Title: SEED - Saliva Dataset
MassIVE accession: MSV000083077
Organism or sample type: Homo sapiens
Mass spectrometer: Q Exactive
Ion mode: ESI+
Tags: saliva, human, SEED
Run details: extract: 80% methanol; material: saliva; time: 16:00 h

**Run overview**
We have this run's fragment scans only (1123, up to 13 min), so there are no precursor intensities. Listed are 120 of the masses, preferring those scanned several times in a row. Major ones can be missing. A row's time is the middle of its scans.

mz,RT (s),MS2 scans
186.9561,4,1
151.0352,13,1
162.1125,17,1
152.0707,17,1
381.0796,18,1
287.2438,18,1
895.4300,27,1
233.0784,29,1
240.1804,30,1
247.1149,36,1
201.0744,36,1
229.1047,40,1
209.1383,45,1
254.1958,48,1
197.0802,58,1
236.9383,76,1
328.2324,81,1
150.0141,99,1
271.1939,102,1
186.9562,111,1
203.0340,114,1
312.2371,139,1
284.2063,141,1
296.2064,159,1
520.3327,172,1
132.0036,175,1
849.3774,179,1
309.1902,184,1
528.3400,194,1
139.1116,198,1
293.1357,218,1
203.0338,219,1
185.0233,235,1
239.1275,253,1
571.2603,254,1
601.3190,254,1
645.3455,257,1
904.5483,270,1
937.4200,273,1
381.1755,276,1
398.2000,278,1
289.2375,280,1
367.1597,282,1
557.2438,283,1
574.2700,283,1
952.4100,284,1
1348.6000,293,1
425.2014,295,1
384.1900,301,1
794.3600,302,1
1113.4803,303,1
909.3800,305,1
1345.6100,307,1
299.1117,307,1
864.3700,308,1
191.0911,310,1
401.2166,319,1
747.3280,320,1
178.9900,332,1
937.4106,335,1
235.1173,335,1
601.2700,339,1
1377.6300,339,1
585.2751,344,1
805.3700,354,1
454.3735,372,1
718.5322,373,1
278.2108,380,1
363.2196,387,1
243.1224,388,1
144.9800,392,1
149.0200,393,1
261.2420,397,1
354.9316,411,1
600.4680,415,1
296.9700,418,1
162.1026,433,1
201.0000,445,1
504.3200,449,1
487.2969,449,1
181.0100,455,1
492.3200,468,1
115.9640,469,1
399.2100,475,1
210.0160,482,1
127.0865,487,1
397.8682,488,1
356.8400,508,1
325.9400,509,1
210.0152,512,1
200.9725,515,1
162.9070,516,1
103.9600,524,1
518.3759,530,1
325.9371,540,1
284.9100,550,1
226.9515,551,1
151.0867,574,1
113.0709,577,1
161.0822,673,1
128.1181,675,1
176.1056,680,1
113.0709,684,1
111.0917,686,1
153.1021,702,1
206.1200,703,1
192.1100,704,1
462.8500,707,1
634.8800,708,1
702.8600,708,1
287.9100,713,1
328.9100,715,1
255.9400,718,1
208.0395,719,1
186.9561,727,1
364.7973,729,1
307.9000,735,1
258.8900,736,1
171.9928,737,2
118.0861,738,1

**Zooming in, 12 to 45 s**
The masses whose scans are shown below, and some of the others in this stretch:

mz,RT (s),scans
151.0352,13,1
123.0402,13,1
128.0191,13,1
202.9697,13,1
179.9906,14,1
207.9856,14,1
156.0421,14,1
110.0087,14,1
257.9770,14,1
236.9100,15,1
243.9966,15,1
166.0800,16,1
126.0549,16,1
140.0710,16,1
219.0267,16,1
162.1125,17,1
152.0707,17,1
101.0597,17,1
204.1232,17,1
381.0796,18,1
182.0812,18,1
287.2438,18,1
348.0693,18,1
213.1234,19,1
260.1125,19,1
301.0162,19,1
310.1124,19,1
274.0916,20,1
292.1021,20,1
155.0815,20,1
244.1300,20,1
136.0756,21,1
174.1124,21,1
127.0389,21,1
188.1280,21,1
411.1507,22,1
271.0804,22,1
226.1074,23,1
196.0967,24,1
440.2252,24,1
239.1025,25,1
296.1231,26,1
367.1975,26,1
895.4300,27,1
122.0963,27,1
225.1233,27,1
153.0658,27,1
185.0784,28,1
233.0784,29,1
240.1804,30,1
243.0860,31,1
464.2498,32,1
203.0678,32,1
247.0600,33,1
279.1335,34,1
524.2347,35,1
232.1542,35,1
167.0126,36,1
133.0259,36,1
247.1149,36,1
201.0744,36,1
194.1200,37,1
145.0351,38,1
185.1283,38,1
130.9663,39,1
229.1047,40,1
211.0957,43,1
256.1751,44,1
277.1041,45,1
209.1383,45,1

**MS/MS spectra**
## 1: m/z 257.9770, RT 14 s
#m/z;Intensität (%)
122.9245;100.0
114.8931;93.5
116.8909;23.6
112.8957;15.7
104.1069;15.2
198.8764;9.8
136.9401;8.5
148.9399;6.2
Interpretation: Likely inorganic or metal-containing ion. Estimated probability 0.80.

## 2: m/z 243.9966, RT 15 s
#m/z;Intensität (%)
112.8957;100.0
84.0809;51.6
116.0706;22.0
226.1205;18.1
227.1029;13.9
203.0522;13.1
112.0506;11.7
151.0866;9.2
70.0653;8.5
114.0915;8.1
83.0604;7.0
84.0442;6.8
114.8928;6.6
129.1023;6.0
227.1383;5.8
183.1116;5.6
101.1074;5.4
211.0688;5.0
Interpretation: Formula: undetermined. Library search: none.

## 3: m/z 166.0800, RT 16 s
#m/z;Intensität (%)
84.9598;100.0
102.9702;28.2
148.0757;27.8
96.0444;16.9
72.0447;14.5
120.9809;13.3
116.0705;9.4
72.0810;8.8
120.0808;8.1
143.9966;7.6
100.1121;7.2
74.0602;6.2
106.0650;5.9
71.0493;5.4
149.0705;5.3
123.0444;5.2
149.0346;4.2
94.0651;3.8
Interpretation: Formula: undetermined. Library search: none.

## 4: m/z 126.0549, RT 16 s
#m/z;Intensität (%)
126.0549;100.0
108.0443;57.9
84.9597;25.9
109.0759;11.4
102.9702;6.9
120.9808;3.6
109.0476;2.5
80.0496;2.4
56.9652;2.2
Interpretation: Ion C6H8NO2+, likely [M+H]+ of C6H7NO2; structure open. Estimated probability 0.94.
Fragment ions:
- 80.0496 C5H6N+
- 108.0443 C6H6NO+
- 126.0549 precursor
Possible structures for C6H7NO2 [M+H]+ (probability):
- 4-aminobenzene-1,3-diol, Nc1ccc(O)cc1O 14%
- 4-Aminocatechol, Nc1ccc(O)c(O)c1 12%
- 3-aminobenzene-1,2-diol, Nc1cccc(O)c1O 7%
- 2-aminobenzene-1,3-diol, Nc1c(O)cccc1O 5%
- aminohydroquinone, Nc1cc(O)ccc1O 4%
- not listed 58%

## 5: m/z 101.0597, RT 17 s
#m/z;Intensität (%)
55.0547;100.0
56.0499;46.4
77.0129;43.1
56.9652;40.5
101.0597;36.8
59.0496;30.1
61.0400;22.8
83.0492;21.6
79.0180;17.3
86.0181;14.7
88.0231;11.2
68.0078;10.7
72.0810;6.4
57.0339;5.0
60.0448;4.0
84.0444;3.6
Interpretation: Ion C5H9O2+, likely [M+H]+ of C5H8O2; structure open.

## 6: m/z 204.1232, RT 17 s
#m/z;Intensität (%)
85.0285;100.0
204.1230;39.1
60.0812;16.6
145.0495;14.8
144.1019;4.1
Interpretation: C9H18NO4, seen as [M]+. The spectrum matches Acetylcarnitine, CC(=O)OC(CC(=O)O)C[N+](C)(C)C (MSI level 2). Lipid shorthand: CAR 2:0.
Fragment ions:
- 60.0812 C3H10N+ protonated trimethylamine
- 85.0285 C4H5O2+ acylcarnitine marker
- 144.1019 C7H14NO2+
- 145.0495 C6H9O4+ from *CC(CC(=O)O)OC(C)=O
- 204.1230 precursor

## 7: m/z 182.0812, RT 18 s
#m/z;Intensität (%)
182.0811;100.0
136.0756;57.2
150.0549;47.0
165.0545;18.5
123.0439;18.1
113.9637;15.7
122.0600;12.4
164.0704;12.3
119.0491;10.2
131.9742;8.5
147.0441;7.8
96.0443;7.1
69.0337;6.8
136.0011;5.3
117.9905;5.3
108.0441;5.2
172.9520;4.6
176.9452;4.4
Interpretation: Composition C9H12NO3+; not identified further. Estimated probability 1.00.
Fragment ions:
- 69.0337 C4H5O+
- 96.0443 C5H6NO+
- 108.0441 C6H6NO+
- 119.0491 C8H7O+
- 122.0600 C7H8NO+
- 123.0439 C7H7O2+
- 136.0756 C8H10NO+
- 147.0441 C9H7O2+
- 150.0549 C8H8NO2+
- 164.0704 C9H10NO2+
- 165.0545 C9H9O3+
- 182.0811 precursor

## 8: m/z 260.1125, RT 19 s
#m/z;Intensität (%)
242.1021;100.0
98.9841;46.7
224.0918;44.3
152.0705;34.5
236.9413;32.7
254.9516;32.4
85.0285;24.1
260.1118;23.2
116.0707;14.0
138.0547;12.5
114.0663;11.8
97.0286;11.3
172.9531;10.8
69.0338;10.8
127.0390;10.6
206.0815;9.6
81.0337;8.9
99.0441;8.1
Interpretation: Ion C11H18NO6+, likely [M+H]+ of C11H17NO6; structure open. Estimated probability 0.85.
Fragment ions:
- 69.0338 C4H5O+
- 81.0337 C5H5O+
- 85.0285 C4H5O2+
- 97.0286 C5H5O2+
- 99.0441 C5H7O2+
- 116.0707 C5H10NO2+
- 127.0390 C6H7O3+
- 138.0547 C7H8NO2+
- 152.0705 C8H10NO2+
- 206.0815 C11H12NO3+
- 224.0918 C11H14NO4+
- 242.1021 C11H16NO5+
- 260.1118 precursor

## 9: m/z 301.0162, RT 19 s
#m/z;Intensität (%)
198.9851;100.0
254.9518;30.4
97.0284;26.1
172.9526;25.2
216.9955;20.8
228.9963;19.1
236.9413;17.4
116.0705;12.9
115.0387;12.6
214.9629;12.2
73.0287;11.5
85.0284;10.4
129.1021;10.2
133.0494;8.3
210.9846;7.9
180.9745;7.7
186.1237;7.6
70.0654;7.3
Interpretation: Fragments with one fitting formula: 115.0387 C5H7O3+, 97.0284 C5H5O2+, 85.0284 C4H5O2+, 73.0287 C3H5O2+, 70.0654 C4H8N+. Formula: undetermined. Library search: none.

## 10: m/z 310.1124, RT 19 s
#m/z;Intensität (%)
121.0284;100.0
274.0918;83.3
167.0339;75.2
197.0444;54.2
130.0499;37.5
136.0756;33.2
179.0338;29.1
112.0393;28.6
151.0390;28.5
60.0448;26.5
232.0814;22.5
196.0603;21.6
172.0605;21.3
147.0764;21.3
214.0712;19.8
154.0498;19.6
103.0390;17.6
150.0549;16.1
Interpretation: Tentatively N-acetylneuraminate, CC(=O)NC1C(O)CC(O)(C(=O)O)OC1C(O)C(O)CO (C11H19NO9, [M+H]+). Estimated probability 0.66.
Fragment ions:
- 60.0448 C2H6NO+
- 103.0390 C4H7O3+
- 112.0393 C5H6NO2+
- 121.0284 C7H5O2+
- 130.0499 C5H8NO3+
- 136.0756 C8H10NO+
- 150.0549 C8H8NO2+
- 151.0390 C8H7O3+
- 154.0498 C7H8NO3+
- 167.0339 C8H7O4+
- 172.0605 C7H10NO4+
- 179.0338 C9H7O4+
- 196.0603 C9H10NO4+
- 197.0444 C9H9O5+
- 214.0712 C9H12NO5+
- 232.0814 C9H14NO6+
- 274.0918 C11H16NO7+
Possible structures for C11H19NO9 [M+H]+ (probability):
- N-acetylneuraminate, CC(=O)NC1C(O)CC(O)(C(=O)O)OC1C(O)C(O)CO 66%
- Aceneuramic acid, CC(=O)NC(C(O)CC(=O)C(=O)O)C(O)C(O)C(O)CO 6%
- not listed 28%

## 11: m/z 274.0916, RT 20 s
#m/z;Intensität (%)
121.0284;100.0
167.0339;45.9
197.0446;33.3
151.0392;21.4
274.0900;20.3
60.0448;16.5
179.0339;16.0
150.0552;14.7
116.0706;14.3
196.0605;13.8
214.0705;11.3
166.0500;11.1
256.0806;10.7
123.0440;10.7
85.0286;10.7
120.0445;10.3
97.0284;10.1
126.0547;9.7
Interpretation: Appears at about the same time as scan 10, and together they fit one molecule, C11H19NO9, as [M+H]+ there and [M+H-2H2O]+ here. So this ion is probably C11H16NO7+.
Fragment ions:
- 60.0448 C2H6NO+
- 85.0286 C4H5O2+
- 97.0284 C5H5O2+
- 116.0706 C5H10NO2+
- 120.0445 C7H6NO+
- 121.0284 C7H5O2+
- 123.0440 C7H7O2+
- 126.0547 C6H8NO2+
- 150.0552 C8H8NO2+
- 151.0392 C8H7O3+
- 166.0500 C8H8NO3+
- 167.0339 C8H7O4+
- 179.0339 C9H7O4+
- 196.0605 C9H10NO4+
- 197.0446 C9H9O5+
- 214.0705 C9H12NO5+
- 274.0900 precursor

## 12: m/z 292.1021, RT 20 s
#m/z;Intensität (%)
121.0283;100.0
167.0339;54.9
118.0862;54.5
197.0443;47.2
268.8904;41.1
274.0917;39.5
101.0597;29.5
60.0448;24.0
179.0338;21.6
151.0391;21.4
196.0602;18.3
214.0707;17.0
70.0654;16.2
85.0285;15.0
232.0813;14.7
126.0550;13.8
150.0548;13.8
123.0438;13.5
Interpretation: Appears at about the same time as scan 10, and together they fit one molecule, C11H19NO9, as [M+H]+ there and [M+H-H2O]+ here. That would make the ion C11H18NO8+.
Fragment ions:
- 60.0448 C2H6NO+
- 70.0654 C4H8N+
- 85.0285 C4H5O2+
- 101.0597 C5H9O2+
- 118.0862 C5H12NO2+
- 121.0283 C7H5O2+
- 123.0438 C7H7O2+
- 126.0550 C6H8NO2+
- 150.0548 C8H8NO2+
- 151.0391 C8H7O3+
- 167.0339 C8H7O4+
- 179.0338 C9H7O4+
- 196.0602 C9H10NO4+
- 197.0443 C9H9O5+
- 214.0707 C9H12NO5+
- 232.0813 C9H14NO6+
- 274.0917 C11H16NO7+

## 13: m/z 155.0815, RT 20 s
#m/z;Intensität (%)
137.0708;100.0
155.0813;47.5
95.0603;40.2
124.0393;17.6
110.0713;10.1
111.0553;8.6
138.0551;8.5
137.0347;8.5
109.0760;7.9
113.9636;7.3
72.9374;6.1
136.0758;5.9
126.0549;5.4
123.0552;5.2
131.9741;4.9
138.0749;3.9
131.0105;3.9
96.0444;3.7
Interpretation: Composition C7H11N2O2+; not identified further. Estimated probability 1.00.
Fragment ions:
- 95.0603 C5H7N2+
- 109.0760 C6H9N2+
- 111.0553 C5H7N2O+
- 123.0552 C6H7N2O+
- 124.0393 C6H6NO2+
- 126.0549 C6H8NO2+
- 137.0708 C7H9N2O+
- 138.0551 C7H8NO2+
- 155.0813 precursor

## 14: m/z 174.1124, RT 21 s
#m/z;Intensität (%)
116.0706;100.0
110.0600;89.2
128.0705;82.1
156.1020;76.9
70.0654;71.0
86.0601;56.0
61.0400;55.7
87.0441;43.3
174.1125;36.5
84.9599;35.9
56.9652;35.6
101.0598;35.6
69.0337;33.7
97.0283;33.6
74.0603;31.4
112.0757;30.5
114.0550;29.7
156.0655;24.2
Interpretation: Ion C8H16NO3+, likely [M+H]+ of C8H15NO3; structure open. Estimated probability 0.84.
Fragment ions:
- 69.0337 C4H5O+
- 70.0654 C4H8N+
- 74.0603 C3H8NO+
- 86.0601 C4H8NO+
- 87.0441 C4H7O2+
- 97.0283 C5H5O2+
- 101.0598 C5H9O2+
- 110.0600 C6H8NO+
- 112.0757 C6H10NO+
- 114.0550 C5H8NO2+
- 116.0706 C5H10NO2+
- 128.0705 C6H10NO2+
- 156.1020 C8H14NO2+
- 174.1125 precursor

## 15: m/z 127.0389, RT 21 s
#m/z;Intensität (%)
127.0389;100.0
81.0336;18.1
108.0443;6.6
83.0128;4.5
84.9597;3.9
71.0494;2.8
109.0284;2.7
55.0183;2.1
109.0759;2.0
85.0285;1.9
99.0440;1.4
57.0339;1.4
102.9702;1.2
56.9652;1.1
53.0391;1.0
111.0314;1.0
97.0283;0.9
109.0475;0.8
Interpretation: Composition C6H7O3+; not identified further. Estimated probability 1.00. Class: Pyrans.
Fragment ions:
- 53.0391 C4H5+
- 55.0183 C3H3O+
- 57.0339 C3H5O+
- 71.0494 C4H7O+
- 81.0336 C5H5O+
- 83.0128 C4H3O2+
- 85.0285 C4H5O2+
- 97.0283 C5H5O2+
- 99.0440 C5H7O2+
- 109.0284 C6H5O2+
- 127.0389 precursor

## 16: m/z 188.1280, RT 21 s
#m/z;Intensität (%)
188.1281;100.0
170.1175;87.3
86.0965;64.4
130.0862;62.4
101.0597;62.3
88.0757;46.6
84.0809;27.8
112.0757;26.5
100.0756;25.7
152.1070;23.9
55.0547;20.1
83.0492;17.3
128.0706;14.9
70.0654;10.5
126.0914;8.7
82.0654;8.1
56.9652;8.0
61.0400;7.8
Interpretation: Ion C9H18NO3+, likely [M+H]+ of C9H17NO3; structure open. Estimated probability 0.86.
Fragment ions:
- 55.0547 C4H7+
- 70.0654 C4H8N+
- 82.0654 C5H8N+
- 83.0492 C5H7O+
- 84.0809 C5H10N+
- 86.0965 C5H12N+
- 88.0757 C4H10NO+
- 100.0756 C5H10NO+
- 101.0597 C5H9O2+
- 112.0757 C6H10NO+
- 126.0914 C7H12NO+
- 128.0706 C6H10NO2+
- 130.0862 C6H12NO2+
- 152.1070 C9H14NO+
- 170.1175 C9H16NO2+
- 188.1281 precursor

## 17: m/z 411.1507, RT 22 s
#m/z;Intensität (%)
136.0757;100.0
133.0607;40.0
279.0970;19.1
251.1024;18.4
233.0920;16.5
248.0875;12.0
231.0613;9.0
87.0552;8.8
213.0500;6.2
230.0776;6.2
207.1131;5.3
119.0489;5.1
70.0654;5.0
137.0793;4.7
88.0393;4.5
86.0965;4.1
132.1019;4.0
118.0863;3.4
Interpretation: Tentatively Tyr-Asp-Asn, NC(=O)CC(NC(=O)C(CC(=O)O)NC(=O)C(N)Cc1ccc(O)cc1)C(=O)O or a related isomer (C17H22N4O8, [M+H]+). Estimated probability 0.52.
Fragment ions:
- 70.0654 C4H8N+
- 86.0965 C5H12N+
- 87.0552 C3H7N2O+
- 88.0393 C3H6NO2+
- 119.0489 C8H7O+
- 133.0607 C4H9N2O3+
- 136.0757 C8H10NO+
- 207.1131 C11H15N2O2+
- 213.0500 C8H9N2O5+
- 230.0776 C8H12N3O5+
- 231.0613 C8H11N2O6+
- 233.0920 C12H13N2O3+
- 248.0875 C8H14N3O6+
- 251.1024 C12H15N2O4+
- 279.0970 C13H15N2O5+

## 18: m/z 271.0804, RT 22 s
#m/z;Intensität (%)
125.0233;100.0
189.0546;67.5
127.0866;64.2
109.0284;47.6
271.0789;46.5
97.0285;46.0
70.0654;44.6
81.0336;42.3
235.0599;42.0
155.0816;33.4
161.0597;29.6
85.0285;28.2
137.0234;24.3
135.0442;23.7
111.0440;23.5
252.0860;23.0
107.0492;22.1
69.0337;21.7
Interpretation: Losses from the precursor: 2 H2O to 235.0599, C6H10O4 to 125.0233, C6H10O5 to 109.0284. Fragments with one fitting formula: 155.0816 C7H11N2O2+, 125.0233 C6H5O3+, 111.0440 C6H7O2+, 109.0284 C6H5O2+, 107.0492 C7H7O+, 97.0285 C5H5O2+, 85.0285 C4H5O2+, 81.0336 C5H5O+, 70.0654 C4H8N+, 69.0337 C4H5O+. Often a marker: 70.0654 (proline immonium); isomers are possible. Formula: undetermined. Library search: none.

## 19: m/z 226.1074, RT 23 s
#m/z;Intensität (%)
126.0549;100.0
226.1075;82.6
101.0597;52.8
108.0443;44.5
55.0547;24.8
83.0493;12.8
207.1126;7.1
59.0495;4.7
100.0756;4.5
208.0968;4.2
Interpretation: Ion C11H16NO4+, likely [M+H]+ of C11H15NO4; structure open. Estimated probability 0.76.
Fragment ions:
- 55.0547 C4H7+
- 59.0495 C3H7O+
- 83.0493 C5H7O+
- 100.0756 C5H10NO+
- 101.0597 C5H9O2+
- 108.0443 C6H6NO+
- 126.0549 C6H8NO2+
- 208.0968 C11H14NO3+
- 226.1075 precursor
Possible structures for C11H15NO4 [M+H]+ (probability):
- 5-(3-hydroxy-2-methyl-4-oxo-1-pyridinyl)pentanoic acid, Cc1c(O)c(=O)ccn1CCCCC(=O)O 24%
- not listed 76%

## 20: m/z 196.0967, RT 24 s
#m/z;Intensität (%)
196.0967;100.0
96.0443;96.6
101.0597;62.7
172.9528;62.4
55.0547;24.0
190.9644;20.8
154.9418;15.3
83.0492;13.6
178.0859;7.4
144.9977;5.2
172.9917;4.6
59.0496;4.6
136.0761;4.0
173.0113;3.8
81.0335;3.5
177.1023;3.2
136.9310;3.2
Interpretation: Composition C10H14NO3+; not identified further. Estimated probability 0.99.
Fragment ions:
- 55.0547 C4H7+
- 59.0496 C3H7O+
- 83.0492 C5H7O+
- 96.0443 C5H6NO+
- 101.0597 C5H9O2+
- 136.0761 C8H10NO+
- 178.0859 C10H12NO2+
- 196.0967 precursor

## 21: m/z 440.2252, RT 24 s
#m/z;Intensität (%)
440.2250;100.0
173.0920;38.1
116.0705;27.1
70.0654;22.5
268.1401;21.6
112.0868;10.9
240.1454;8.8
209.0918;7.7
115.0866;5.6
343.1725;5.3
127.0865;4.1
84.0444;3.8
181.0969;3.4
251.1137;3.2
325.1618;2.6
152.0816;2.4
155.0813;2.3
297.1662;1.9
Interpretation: Ion C18H30N7O6+, likely [M+H]+ of C18H29N7O6; structure open. Estimated probability 1.00.
Fragment ions:
- 70.0654 C4H8N+
- 84.0444 C4H6NO+
- 112.0868 C5H10N3+
- 115.0866 C5H11N2O+
- 116.0705 C5H10NO2+
- 127.0865 C6H11N2O+
- 152.0816 C7H10N3O+
- 155.0813 C7H11N2O2+
- 173.0920 C7H13N2O3+
- 181.0969 C9H13N2O2+
- 209.0918 C10H13N2O3+
- 240.1454 C10H18N5O2+
- 251.1137 C11H15N4O3+
- 268.1401 C11H18N5O3+
- 297.1662 C12H21N6O3+
- 325.1618 C13H21N6O4+
- 343.1725 C13H23N6O5+
- 440.2250 precursor
Possible structures for C18H29N7O6 [M+H]+ (probability):
- N=C(N)NCCCC(NC(=O)C1CCC(=O)N1)C(=O)NCC(=O)N1CCCC1C(=O)O (in silico) 21%
- not listed 79%

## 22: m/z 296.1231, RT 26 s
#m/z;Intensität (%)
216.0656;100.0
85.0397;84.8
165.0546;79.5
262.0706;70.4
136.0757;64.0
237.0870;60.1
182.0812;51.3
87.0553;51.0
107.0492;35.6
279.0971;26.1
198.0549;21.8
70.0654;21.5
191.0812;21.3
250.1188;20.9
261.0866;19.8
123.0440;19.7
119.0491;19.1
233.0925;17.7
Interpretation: Tentatively Asparaginyl-Tyrosine, NC(=O)CC(N)C(=O)NC(Cc1ccc(O)cc1)C(=O)O or a related isomer (C13H17N3O5, [M+H]+). Estimated probability 0.61.
Fragment ions:
- 70.0654 C4H8N+
- 85.0397 C3H5N2O+
- 87.0553 C3H7N2O+
- 107.0492 C7H7O+
- 119.0491 C8H7O+
- 123.0440 C7H7O2+
- 136.0757 C8H10NO+
- 165.0546 C9H9O3+
- 182.0812 C9H12NO3+
- 191.0812 C10H11N2O2+
- 198.0549 C12H8NO2+
- 216.0656 C12H10NO3+
- 233.0925 C12H13N2O3+
- 237.0870 C11H13N2O4+
- 250.1188 C12H16N3O3+
- 261.0866 C13H13N2O4+
- 279.0971 C13H15N2O5+

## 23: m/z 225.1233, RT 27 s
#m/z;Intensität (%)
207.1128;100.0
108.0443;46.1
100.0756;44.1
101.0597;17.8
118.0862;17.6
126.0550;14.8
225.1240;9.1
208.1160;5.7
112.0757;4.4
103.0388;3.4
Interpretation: Ion C11H17N2O3+, likely [M+H]+ of C11H16N2O3; structure open. Estimated probability 0.85.
Fragment ions:
- 100.0756 C5H10NO+
- 101.0597 C5H9O2+
- 108.0443 C6H6NO+
- 112.0757 C6H10NO+
- 118.0862 C5H12NO2+
- 126.0550 C6H8NO2+
- 207.1128 C11H15N2O2+
- 225.1240 precursor

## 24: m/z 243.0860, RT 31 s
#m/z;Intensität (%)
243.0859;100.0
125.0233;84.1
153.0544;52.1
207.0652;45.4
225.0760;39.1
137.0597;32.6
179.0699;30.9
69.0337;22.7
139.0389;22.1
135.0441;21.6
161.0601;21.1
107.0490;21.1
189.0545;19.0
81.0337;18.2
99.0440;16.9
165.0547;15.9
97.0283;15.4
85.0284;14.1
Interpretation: Composition C11H15O6+; not identified further. Estimated probability 0.97.
Fragment ions:
- 69.0337 C4H5O+
- 81.0337 C5H5O+
- 85.0284 C4H5O2+
- 97.0283 C5H5O2+
- 99.0440 C5H7O2+
- 107.0490 C7H7O+
- 125.0233 C6H5O3+
- 135.0441 C8H7O2+
- 137.0597 C8H9O2+
- 139.0389 C7H7O3+
- 153.0544 C8H9O3+
- 161.0601 C10H9O2+
- 165.0547 C9H9O3+
- 179.0699 C10H11O3+
- 189.0545 C11H9O3+
- 207.0652 C11H11O4+
- 225.0760 C11H13O5+
- 243.0859 precursor

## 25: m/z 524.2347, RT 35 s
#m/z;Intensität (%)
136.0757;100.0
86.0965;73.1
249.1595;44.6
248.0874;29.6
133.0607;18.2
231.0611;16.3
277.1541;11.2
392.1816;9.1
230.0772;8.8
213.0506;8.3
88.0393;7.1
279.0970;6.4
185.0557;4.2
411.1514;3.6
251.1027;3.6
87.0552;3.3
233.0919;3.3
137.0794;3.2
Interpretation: Ion C23H34N5O9+, likely [M+H]+ of C23H33N5O9; structure open. Estimated probability 0.99. Class: Polypeptides.
Fragment ions:
- 86.0965 C5H12N+
- 88.0393 C3H6NO2+
- 133.0607 C4H9N2O3+
- 136.0757 C8H10NO+
- 185.0557 C7H9N2O4+
- 213.0506 C8H9N2O5+
- 230.0772 C8H12N3O5+
- 231.0611 C8H11N2O6+
- 248.0874 C8H14N3O6+
- 249.1595 C14H21N2O2+
- 277.1541 C15H21N2O3+
- 279.0970 C13H15N2O5+
- 392.1816 C19H26N3O6+

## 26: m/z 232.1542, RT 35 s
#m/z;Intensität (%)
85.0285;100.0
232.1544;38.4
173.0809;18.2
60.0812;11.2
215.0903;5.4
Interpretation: Lipid CAR 4:0 (C11H22NO4, [M]+), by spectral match. The spectrum gives chain length, not branching or attachment site.
Fragment ions:
- 60.0812 C3H10N+
- 85.0285 C4H5O2+
- 173.0809 C8H13O4+
- 232.1544 precursor

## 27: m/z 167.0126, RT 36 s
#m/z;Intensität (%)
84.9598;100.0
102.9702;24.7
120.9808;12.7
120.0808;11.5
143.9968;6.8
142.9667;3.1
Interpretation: Reads as calcium adduct ion (CaC5H7N2O2+). Estimated probability 0.86.

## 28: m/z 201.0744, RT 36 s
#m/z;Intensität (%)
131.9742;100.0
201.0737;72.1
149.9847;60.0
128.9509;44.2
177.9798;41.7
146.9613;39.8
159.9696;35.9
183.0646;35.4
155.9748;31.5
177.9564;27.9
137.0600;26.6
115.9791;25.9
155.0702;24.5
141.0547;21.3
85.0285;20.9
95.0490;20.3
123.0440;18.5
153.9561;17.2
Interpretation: Likely inorganic or metal-containing ion. Estimated probability 0.80.

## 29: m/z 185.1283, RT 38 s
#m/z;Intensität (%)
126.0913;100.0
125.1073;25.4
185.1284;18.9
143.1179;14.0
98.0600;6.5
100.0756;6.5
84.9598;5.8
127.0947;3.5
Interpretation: Composition C9H17N2O2+; not identified further. Estimated probability 1.00.
Fragment ions:
- 98.0600 C5H8NO+
- 100.0756 C5H10NO+
- 125.1073 C7H13N2+
- 126.0913 C7H12NO+
- 143.1179 C7H15N2O+
- 185.1284 precursor

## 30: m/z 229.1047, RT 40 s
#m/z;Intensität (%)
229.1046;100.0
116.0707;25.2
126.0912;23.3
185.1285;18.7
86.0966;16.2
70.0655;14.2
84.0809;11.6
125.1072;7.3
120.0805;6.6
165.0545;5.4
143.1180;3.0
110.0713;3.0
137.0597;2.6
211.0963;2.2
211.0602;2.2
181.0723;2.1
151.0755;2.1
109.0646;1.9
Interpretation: Fragments with one fitting formula: 126.0912 C7H12NO+, 125.1072 C7H13N2+, 120.0805 C8H10N+, 110.0713 C5H8N3+, 86.0966 C5H12N+, 84.0809 C5H10N+, 70.0655 C4H8N+. Often a marker: 120.0805 (phenylalanine immonium), 86.0966 (leucine or isoleucine immonium), 84.0809 (lysine or pipecolate immonium); isomers are possible. Formula: undetermined. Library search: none.

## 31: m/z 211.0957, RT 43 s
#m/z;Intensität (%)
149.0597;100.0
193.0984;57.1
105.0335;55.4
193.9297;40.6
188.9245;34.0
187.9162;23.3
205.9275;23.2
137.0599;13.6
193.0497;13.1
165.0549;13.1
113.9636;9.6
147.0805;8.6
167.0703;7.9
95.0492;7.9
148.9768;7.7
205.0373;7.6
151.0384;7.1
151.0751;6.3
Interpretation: Ion formula probably C11H15O4+. This scan alone may not settle the call.

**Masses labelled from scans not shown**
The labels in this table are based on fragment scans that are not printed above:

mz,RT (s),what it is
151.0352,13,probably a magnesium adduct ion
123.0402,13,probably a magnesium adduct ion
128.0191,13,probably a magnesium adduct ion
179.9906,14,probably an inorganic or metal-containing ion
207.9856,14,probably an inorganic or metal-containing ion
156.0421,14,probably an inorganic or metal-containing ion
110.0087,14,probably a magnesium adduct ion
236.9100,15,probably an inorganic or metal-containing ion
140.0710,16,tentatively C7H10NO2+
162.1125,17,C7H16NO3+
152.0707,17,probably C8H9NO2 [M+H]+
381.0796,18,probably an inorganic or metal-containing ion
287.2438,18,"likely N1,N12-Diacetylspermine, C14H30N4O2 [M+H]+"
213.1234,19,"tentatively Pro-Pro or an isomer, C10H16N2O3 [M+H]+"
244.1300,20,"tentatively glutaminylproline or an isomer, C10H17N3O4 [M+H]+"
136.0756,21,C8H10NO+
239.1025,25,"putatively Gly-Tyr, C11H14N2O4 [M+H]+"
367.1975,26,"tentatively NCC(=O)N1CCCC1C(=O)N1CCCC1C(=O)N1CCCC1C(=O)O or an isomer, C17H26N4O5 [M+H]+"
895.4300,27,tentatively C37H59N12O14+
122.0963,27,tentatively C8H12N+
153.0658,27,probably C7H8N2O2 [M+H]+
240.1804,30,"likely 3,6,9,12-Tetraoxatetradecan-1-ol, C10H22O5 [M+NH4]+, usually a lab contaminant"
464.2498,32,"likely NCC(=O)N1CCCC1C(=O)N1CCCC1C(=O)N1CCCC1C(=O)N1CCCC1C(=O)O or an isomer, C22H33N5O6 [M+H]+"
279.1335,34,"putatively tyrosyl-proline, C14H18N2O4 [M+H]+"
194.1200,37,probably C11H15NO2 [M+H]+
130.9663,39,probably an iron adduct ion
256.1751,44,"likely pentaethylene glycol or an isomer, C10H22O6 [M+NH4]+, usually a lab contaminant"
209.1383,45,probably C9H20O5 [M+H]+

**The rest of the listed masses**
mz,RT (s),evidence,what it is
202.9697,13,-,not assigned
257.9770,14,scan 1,probably an inorganic or metal-containing ion
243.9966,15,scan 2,not assigned
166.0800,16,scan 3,not assigned
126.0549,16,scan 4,probably C6H7NO2 [M+H]+
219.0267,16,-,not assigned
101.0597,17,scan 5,probably C5H8O2 [M+H]+
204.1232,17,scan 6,"putatively Acetylcarnitine, C9H18NO4 [M]+"
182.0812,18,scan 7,C9H12NO3+
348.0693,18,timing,probably [M+K]+ of the molecule that gives 310.1124 (tentatively N-acetylneuraminate)
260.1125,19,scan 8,probably C11H17NO6 [M+H]+
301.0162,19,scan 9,not assigned
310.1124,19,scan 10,"tentatively N-acetylneuraminate, C11H19NO9 [M+H]+"
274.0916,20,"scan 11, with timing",probably [M+H-2H2O]+ of the molecule that gives 310.1124 (tentatively N-acetylneuraminate)
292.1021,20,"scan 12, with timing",probably [M+H-H2O]+ of the molecule that gives 310.1124 (tentatively N-acetylneuraminate)
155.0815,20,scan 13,C7H11N2O2+
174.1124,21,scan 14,probably C8H15NO3 [M+H]+
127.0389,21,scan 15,C6H7O3+
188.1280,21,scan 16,probably C9H17NO3 [M+H]+
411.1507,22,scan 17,"tentatively Tyr-Asp-Asn or an isomer, C17H22N4O8 [M+H]+"
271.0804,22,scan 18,not assigned
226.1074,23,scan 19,probably C11H15NO4 [M+H]+
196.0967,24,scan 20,C10H14NO3+
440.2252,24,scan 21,probably C18H29N7O6 [M+H]+
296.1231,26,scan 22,"tentatively Asparaginyl-Tyrosine or an isomer, C13H17N3O5 [M+H]+"
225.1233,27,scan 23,probably C11H16N2O3 [M+H]+
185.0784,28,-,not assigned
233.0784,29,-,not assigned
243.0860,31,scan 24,C11H15O6+
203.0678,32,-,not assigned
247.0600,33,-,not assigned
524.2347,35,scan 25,probably C23H33N5O9 [M+H]+
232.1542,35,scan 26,"putatively CAR 4:0, C11H22NO4 [M]+"
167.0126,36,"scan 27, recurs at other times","probably a calcium adduct ion (perhaps background, or a peak's tail)"
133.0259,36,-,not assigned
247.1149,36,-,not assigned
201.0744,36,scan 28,probably an inorganic or metal-containing ion
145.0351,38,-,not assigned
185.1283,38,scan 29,C9H17N2O2+
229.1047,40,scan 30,not assigned
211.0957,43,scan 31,tentatively C11H15O4+
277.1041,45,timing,"probably [M+K]+ of the molecule that gives 256.1751 (likely pentaethylene glycol or an isomer), usually a lab contaminant"

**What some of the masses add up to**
- At 19 s, 4 masses probably come from one molecule, tentatively N-acetylneuraminate (C11H19NO9): 310.1124 [M+H]+, 348.0693 [M+K]+, 292.1021 [M+H-H2O]+ and 274.0916 [M+H-2H2O]+.
- At 44 s, 2 masses probably come from one molecule, likely pentaethylene glycol or an isomer (C10H22O6), usually a lab contaminant: 256.1751 [M+NH4]+ and 277.1041 [M+K]+.